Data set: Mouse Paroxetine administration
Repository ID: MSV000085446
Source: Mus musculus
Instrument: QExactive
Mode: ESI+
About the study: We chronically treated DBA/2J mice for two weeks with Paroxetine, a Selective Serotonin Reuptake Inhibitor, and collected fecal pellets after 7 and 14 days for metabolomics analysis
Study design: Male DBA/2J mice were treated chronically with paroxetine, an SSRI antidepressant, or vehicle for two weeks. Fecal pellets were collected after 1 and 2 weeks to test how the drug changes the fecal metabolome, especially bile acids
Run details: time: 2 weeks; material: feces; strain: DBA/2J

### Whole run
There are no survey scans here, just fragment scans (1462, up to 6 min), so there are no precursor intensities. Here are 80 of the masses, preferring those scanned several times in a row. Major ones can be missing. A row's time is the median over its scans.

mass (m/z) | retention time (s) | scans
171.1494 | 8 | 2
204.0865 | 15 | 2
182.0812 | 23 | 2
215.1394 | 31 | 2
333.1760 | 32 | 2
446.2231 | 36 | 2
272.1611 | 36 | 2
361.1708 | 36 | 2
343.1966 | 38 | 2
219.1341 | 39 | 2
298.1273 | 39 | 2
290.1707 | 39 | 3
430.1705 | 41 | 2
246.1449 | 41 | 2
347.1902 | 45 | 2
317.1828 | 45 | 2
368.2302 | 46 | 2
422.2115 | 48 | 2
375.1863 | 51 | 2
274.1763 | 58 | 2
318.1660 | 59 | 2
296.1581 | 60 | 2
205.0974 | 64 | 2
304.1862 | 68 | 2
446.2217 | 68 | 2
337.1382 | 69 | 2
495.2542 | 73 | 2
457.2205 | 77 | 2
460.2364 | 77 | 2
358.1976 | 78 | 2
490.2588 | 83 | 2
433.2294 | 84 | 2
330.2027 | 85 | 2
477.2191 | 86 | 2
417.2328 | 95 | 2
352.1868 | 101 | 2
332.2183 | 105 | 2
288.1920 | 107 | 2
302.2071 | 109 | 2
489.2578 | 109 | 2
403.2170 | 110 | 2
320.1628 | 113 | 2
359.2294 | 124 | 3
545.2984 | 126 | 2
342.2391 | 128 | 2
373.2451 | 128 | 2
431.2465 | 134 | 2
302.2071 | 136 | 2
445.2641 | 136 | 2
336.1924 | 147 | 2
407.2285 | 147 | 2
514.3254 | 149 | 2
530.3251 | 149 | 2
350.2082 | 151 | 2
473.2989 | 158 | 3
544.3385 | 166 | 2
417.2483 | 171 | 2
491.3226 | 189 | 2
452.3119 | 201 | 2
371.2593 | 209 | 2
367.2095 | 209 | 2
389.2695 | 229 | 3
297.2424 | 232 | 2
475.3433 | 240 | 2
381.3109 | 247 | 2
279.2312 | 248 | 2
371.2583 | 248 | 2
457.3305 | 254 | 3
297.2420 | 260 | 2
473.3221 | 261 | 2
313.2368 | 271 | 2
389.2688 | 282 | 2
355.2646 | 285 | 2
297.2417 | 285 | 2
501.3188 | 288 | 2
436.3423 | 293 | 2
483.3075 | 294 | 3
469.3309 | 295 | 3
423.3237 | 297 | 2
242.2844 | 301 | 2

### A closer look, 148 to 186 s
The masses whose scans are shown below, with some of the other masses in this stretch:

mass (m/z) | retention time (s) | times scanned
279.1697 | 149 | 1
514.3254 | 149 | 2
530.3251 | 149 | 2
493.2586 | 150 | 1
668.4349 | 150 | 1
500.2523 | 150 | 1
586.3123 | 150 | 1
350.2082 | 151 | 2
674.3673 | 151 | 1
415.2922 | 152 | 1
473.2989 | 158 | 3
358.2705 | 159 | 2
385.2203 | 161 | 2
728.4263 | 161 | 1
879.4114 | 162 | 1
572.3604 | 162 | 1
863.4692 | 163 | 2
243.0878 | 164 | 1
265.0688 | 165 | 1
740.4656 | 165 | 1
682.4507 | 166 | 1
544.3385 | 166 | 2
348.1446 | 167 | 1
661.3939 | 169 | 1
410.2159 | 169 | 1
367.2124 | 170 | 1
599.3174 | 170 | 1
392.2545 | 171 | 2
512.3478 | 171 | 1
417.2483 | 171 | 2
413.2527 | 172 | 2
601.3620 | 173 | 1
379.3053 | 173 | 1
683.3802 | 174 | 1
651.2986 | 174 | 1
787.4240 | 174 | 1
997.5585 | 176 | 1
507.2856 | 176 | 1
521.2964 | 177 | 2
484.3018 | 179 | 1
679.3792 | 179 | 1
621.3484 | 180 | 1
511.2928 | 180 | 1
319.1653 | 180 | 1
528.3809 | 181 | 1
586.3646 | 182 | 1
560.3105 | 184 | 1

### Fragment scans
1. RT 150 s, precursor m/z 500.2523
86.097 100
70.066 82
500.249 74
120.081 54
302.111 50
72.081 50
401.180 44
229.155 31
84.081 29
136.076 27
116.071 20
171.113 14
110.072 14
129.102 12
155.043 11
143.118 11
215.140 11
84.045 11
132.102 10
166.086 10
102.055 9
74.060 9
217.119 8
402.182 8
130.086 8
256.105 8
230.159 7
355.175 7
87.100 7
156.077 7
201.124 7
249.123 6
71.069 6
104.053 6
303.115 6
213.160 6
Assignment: Fragments with one fitting formula: 156.077 C6H10N3O2+, 116.071 C5H10NO2+, 102.055 C4H8NO2+, 86.097 C5H12N+, 84.081 C5H10N+, 84.045 C4H6NO+, 74.060 C3H8NO+, 72.081 C4H10N+, 70.066 C4H8N+. Often a marker: 86.097 (leucine or isoleucine immonium), 84.081 (lysine or pipecolate immonium), 70.066 (proline immonium); isomers are possible. No confident formula. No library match.

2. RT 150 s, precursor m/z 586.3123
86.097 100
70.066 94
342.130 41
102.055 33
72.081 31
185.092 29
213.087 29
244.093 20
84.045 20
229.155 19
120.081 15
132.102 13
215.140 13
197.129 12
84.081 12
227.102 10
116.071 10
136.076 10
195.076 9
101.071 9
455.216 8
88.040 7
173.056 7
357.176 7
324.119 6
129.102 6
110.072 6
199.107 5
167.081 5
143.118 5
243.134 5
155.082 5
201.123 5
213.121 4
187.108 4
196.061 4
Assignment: [M+H]+ of C26H43N5O10; a weak lead is CCC(C)C(NC(=O)C(CC(=O)O)NC(=O)C(NC(=O)C1CCCN1C(=O)C(N)CCC(=O)O)C(C)CC)C(=O)O or something close to it. Estimated probability 0.52. Class: Polypeptides.
Fragment ions: m/z 342.130 C14H20N3O7+; m/z 324.119 C14H18N3O6+; m/z 244.093 C9H14N3O5+; m/z 243.134 C11H19N2O4+; m/z 229.155 C11H21N2O3+; m/z 227.102 C10H15N2O4+; m/z 215.140 C10H19N2O3+; m/z 213.121 C5H17N4O5+; m/z 213.087 C9H13N2O4+; m/z 201.123 C9H17N2O3+; m/z 199.107 C9H15N2O3+; m/z 197.129 C10H17N2O2+; m/z 196.061 C9H10NO4+; m/z 195.076 C9H11N2O3+; m/z 187.108 C8H15N2O3+; m/z 185.092 C8H13N2O3+; m/z 173.056 C6H9N2O4+; m/z 167.081 C8H11N2O2+; m/z 155.082 C7H11N2O2+; m/z 143.118 C7H15N2O+; m/z 136.076 C8H10NO+; m/z 132.102 C6H14NO2+; m/z 129.102 C6H13N2O+; m/z 116.071 C5H10NO2+; m/z 110.072 C5H8N3+; m/z 102.055 C4H8NO2+; m/z 101.071 C4H9N2O+; m/z 88.040 C3H6NO2+; m/z 86.097 C5H12N+; m/z 84.081 C5H10N+; m/z 84.045 C4H6NO+; m/z 72.081 C4H10N+; m/z 70.066 C4H8N+

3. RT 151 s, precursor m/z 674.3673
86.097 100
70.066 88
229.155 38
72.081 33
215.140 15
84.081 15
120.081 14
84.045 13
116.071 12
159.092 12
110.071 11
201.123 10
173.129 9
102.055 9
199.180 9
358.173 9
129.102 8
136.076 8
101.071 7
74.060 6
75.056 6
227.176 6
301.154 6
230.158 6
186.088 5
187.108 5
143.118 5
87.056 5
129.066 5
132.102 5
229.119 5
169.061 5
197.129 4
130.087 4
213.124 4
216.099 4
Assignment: Fragments with one fitting formula: 159.092 C10H11N2+, 143.118 C7H15N2O+, 136.076 C8H10NO+, 129.066 C5H9N2O2+, 116.071 C5H10NO2+, 102.055 C4H8NO2+, 101.071 C4H9N2O+, 87.056 C3H7N2O+, 86.097 C5H12N+, 84.081 C5H10N+, 84.045 C4H6NO+, 75.056 C2H7N2O+, 74.060 C3H8NO+, 72.081 C4H10N+, 70.066 C4H8N+. Often a marker: 86.097 (leucine or isoleucine immonium), 70.066 (proline immonium); isomers are possible. No confident formula. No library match.

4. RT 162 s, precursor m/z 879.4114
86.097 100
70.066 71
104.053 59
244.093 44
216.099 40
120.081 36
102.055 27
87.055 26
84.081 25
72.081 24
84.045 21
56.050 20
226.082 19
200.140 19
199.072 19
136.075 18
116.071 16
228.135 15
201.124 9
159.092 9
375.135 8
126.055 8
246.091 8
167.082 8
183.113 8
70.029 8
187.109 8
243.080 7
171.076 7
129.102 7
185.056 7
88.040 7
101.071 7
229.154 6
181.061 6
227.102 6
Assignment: Fragments with one fitting formula: 171.076 C7H11N2O3+, 116.071 C5H10NO2+, 102.055 C4H8NO2+, 101.071 C4H9N2O+, 88.040 C3H6NO2+, 87.055 C3H7N2O+, 86.097 C5H12N+, 84.081 C5H10N+, 84.045 C4H6NO+, 72.081 C4H10N+, 70.066 C4H8N+, 70.029 C3H4NO+, 56.050 C3H6N+. Often a marker: 86.097 (leucine or isoleucine immonium), 84.081 (lysine or pipecolate immonium), 84.045 (glutamate or glutamine fragment); isomers are possible. No confident formula. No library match.

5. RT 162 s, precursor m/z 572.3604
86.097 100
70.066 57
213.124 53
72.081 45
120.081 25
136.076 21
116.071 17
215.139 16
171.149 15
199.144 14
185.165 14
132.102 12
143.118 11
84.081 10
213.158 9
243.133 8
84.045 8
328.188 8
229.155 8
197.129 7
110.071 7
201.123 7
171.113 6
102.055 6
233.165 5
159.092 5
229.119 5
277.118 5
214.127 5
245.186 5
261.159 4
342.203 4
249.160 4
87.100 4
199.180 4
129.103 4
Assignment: Best ion formula, uncertain: C26H54NO12+. The call may need more than this one scan. Estimated probability 0.61.

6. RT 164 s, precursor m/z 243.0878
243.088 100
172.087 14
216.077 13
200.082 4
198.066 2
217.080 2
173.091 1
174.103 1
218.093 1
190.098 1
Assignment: C12H10N4O2, seen as [M+H]+. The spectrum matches lumichrome, Cc1cc2nc3[nH]c(=O)[nH]c(=O)c3nc2cc1C (MSI level 2). Class: Organoheterocyclic compounds / Pteridines and derivatives.
Fragment ions: m/z 243.088 C12H11N4O2+ precursor; m/z 216.077 C11H10N3O2+ loss of HCN; m/z 200.082 C11H10N3O+ loss of HNCO; m/z 198.066 C11H8N3O+ loss of CH3NO; m/z 172.087 C10H10N3+ loss of C2HNO2

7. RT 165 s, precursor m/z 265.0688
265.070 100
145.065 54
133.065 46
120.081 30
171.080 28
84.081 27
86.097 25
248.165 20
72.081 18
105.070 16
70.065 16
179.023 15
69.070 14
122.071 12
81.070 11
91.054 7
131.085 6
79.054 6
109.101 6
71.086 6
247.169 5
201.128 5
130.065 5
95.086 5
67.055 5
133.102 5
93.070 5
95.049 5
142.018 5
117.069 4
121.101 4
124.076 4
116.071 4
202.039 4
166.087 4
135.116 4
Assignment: Comes out with scan 6, and the two masses fit one molecule, C12H10N4O2, as [M+H]+ there and [M+Na]+ here. That would make the ion C12H10N4NaO2+.

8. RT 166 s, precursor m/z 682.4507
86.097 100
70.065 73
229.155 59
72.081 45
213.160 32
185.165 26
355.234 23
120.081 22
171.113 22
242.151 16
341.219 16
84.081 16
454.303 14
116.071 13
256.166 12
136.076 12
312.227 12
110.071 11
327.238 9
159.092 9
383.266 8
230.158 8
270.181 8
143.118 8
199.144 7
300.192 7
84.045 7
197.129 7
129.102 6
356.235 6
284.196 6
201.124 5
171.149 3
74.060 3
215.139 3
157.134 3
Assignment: Best ion formula, uncertain: C37H64NO10+. The call may need more than this one scan. Estimated probability 0.53.
Fragment ions: m/z 454.303 C21H44NO9+; m/z 383.266 C18H39O8+; m/z 355.234 C16H35O8+; m/z 341.219 C18H31NO5+•

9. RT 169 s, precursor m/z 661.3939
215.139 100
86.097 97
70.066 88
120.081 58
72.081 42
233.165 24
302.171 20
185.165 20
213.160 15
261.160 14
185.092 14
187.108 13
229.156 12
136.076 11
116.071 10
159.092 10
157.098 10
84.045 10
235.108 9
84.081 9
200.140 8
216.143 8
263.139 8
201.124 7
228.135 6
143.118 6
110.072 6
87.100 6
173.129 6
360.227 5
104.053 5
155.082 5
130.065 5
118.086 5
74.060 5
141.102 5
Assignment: Ion C33H53N6O8+, likely [M+H]+ of C33H52N6O8; structure open. Estimated probability 0.82. Class: Polypeptides. This scan alone may not settle the call.
Fragment ions: m/z 360.227 C20H30N3O3+; m/z 302.171 C13H24N3O5+; m/z 263.139 C14H19N2O3+; m/z 261.160 C15H21N2O2+; m/z 235.108 C12H15N2O3+; m/z 233.165 C14H21N2O+; m/z 229.156 C11H21N2O3+; m/z 228.135 C10H18N3O3+; m/z 215.139 C10H19N2O3+; m/z 213.160 C11H21N2O2+; m/z 201.124 C9H17N2O3+; m/z 200.140 C9H18N3O2+; m/z 187.108 C8H15N2O3+; m/z 185.165 C10H21N2O+; m/z 185.092 C8H13N2O3+; m/z 173.129 C8H17N2O2+; m/z 159.092 C10H11N2+; m/z 157.098 C7H13N2O2+; m/z 155.082 C7H11N2O2+; m/z 143.118 C7H15N2O+; m/z 141.102 C7H13N2O+; m/z 136.076 C8H10NO+; m/z 130.065 C9H8N+; m/z 118.086 C5H12NO2+; m/z 116.071 C5H10NO2+; m/z 110.072 C5H8N3+; m/z 86.097 C5H12N+; m/z 84.081 C5H10N+; m/z 84.045 C4H6NO+; m/z 74.060 C3H8NO+; m/z 72.081 C4H10N+; m/z 70.066 C4H8N+
Chance of each structure for C33H52N6O8 [M+H]+: CC(C)CC(NC(=O)C(N)Cc1ccccc1)C(=O)NC(C(=O)NC(CO)C(=O)N1CCCC1C(=O)NC(C(=O)O)C(C)C)C(C)C (in silico): 0.12; something else: 0.88

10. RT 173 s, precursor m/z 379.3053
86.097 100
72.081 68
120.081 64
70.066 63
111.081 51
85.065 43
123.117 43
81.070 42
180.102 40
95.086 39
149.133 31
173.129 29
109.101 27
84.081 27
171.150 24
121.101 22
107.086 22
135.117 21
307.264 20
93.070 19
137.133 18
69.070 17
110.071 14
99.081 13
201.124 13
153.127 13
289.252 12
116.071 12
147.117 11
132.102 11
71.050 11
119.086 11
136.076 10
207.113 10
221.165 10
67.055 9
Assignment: Fragments with one fitting formula: 171.150 C9H19N2O+, 149.133 C11H17+, 147.117 C11H15+, 137.133 C10H17+, 135.117 C10H15+, 123.117 C9H15+, 121.101 C9H13+, 119.086 C9H11+, 116.071 C5H10NO2+, 109.101 C8H13+, 107.086 C8H11+, 95.086 C7H11+, 93.070 C7H9+, 86.097 C5H12N+, 84.081 C5H10N+, 81.070 C6H9+, 72.081 C4H10N+, 71.050 C4H7O+, 70.066 C4H8N+, 69.070 C5H9+, 67.055 C5H7+. Often a marker: 86.097 (leucine or isoleucine immonium), 84.081 (lysine or pipecolate immonium), 70.066 (proline immonium); isomers are possible. No confident formula. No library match.

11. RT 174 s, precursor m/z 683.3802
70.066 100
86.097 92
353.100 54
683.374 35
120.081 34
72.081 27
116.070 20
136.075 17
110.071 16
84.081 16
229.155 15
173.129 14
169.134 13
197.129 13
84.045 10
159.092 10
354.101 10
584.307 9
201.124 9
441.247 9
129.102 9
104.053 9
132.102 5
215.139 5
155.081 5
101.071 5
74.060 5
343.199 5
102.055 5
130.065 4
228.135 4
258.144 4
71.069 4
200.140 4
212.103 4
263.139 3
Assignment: Fragments with one fitting formula: 116.070 C5H10NO2+, 101.071 C4H9N2O+, 86.097 C5H12N+, 84.081 C5H10N+, 84.045 C4H6NO+, 72.081 C4H10N+, 70.066 C4H8N+. Often a marker: 86.097 (leucine or isoleucine immonium), 84.081 (lysine or pipecolate immonium), 70.066 (proline immonium); isomers are possible. No confident formula. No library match.

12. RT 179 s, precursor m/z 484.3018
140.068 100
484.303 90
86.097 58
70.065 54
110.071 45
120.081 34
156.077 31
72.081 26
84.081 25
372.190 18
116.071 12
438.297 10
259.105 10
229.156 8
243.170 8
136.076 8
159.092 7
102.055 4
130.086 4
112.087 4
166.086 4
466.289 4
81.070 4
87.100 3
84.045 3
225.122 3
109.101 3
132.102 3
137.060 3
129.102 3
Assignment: Losses from the precursor: CH2O2 to 438.297. Fragments with one fitting formula: 159.092 C10H11N2+, 116.071 C5H10NO2+, 86.097 C5H12N+, 84.081 C5H10N+, 72.081 C4H10N+, 70.065 C4H8N+. Often a marker: 86.097 (leucine or isoleucine immonium), 84.081 (lysine or pipecolate immonium), 70.065 (proline immonium); isomers are possible. No confident formula. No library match.

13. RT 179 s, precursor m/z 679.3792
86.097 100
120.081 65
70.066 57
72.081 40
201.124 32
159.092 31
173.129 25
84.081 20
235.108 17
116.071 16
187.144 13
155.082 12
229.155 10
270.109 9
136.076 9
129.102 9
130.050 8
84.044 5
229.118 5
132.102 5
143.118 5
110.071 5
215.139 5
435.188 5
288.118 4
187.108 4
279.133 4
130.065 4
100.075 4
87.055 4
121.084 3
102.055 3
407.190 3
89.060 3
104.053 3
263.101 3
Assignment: Fragments with one fitting formula: 159.092 C10H11N2+, 136.076 C8H10NO+, 130.050 C5H8NO3+, 116.071 C5H10NO2+, 86.097 C5H12N+, 84.081 C5H10N+, 84.044 C4H6NO+, 72.081 C4H10N+, 70.066 C4H8N+. Often a marker: 159.092 (tryptophan immonium), 86.097 (leucine or isoleucine immonium), 84.081 (lysine or pipecolate immonium); isomers are possible. No confident formula. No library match.

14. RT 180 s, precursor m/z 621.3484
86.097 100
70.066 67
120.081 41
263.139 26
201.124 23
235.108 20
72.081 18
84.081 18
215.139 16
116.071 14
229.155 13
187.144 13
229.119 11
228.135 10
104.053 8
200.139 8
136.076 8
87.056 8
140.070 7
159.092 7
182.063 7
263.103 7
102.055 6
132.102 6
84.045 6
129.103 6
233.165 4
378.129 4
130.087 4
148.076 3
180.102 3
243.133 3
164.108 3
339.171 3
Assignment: Fragments with one fitting formula: 159.092 C10H11N2+, 129.103 C6H13N2O+, 116.071 C5H10NO2+, 102.055 C4H8NO2+, 87.056 C3H7N2O+, 86.097 C5H12N+, 84.081 C5H10N+, 84.045 C4H6NO+, 72.081 C4H10N+, 70.066 C4H8N+. Often a marker: 86.097 (leucine or isoleucine immonium), 84.081 (lysine or pipecolate immonium), 70.066 (proline immonium); isomers are possible. No confident formula. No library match.

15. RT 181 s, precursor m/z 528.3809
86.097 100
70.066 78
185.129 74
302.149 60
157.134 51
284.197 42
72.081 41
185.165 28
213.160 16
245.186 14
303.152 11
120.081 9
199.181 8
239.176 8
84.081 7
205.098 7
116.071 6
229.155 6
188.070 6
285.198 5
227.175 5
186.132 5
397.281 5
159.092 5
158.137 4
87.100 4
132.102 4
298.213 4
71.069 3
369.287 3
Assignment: Fragments with one fitting formula: 116.071 C5H10NO2+, 86.097 C5H12N+, 84.081 C5H10N+, 72.081 C4H10N+, 70.066 C4H8N+. Often a marker: 86.097 (leucine or isoleucine immonium), 70.066 (proline immonium); isomers are possible. No confident formula. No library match.

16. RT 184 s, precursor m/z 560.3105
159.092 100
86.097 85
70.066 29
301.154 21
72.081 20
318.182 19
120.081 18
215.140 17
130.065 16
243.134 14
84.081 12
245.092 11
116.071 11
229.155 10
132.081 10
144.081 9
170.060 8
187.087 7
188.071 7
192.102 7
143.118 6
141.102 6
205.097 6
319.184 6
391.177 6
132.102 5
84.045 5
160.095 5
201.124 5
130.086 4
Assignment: Fragments with one fitting formula: 159.092 C10H11N2+, 144.081 C10H10N+, 132.102 C6H14NO2+, 132.081 C9H10N+, 130.065 C9H8N+, 116.071 C5H10NO2+, 86.097 C5H12N+, 84.081 C5H10N+, 84.045 C4H6NO+, 72.081 C4H10N+, 70.066 C4H8N+. Often a marker: 159.092 (tryptophan immonium), 130.065 (indole methylene), 86.097 (leucine or isoleucine immonium); isomers are possible. No confident formula. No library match. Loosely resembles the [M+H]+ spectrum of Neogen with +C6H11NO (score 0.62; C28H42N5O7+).

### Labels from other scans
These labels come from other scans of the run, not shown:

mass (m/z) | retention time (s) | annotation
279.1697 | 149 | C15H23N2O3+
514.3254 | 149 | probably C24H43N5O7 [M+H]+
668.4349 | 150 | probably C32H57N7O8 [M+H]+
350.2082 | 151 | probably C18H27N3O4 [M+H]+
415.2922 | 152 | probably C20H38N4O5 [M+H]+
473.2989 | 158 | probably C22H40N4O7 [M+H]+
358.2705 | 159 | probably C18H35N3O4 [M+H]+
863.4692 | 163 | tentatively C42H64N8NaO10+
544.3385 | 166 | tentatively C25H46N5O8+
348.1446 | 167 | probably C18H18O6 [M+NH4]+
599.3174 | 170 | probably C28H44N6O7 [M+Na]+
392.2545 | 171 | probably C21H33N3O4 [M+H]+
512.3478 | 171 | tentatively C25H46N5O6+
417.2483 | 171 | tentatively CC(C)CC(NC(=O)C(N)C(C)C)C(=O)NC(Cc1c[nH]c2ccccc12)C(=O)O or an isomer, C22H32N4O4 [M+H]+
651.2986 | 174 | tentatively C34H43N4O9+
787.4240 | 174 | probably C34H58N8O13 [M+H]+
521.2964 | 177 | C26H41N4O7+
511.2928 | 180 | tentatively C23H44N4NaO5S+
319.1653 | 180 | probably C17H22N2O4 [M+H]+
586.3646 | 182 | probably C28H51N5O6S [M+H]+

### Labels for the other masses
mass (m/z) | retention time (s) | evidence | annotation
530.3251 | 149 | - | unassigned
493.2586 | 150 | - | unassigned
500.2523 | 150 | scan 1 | unassigned
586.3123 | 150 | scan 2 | tentatively CCC(C)C(NC(=O)C(CC(=O)O)NC(=O)C(NC(=O)C1CCCN1C(=O)C(N)CCC(=O)O)C(C)CC)C(=O)O or an isomer, C26H43N5O10 [M+H]+
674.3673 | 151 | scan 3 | unassigned
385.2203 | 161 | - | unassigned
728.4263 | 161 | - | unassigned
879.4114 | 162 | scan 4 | unassigned
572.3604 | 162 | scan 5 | tentatively C26H54NO12+
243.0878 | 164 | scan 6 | putatively lumichrome, C12H10N4O2 [M+H]+
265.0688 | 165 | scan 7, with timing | probably [M+Na]+ of the molecule that gives 243.0878 (putatively lumichrome)
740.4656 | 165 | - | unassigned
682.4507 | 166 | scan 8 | tentatively C37H64NO10+
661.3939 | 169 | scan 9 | probably C33H52N6O8 [M+H]+
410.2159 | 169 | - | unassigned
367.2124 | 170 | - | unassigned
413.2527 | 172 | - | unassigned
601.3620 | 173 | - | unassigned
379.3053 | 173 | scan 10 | unassigned
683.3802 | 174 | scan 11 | unassigned
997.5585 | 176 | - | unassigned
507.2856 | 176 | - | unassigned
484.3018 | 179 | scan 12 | unassigned
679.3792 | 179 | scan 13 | unassigned
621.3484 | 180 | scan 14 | unassigned
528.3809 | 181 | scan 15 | unassigned
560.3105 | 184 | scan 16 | unassigned

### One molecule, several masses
- At 164 s, 2 masses probably come from one molecule, putatively lumichrome (C12H10N4O2): 243.0878 [M+H]+ and 265.0688 [M+Na]+.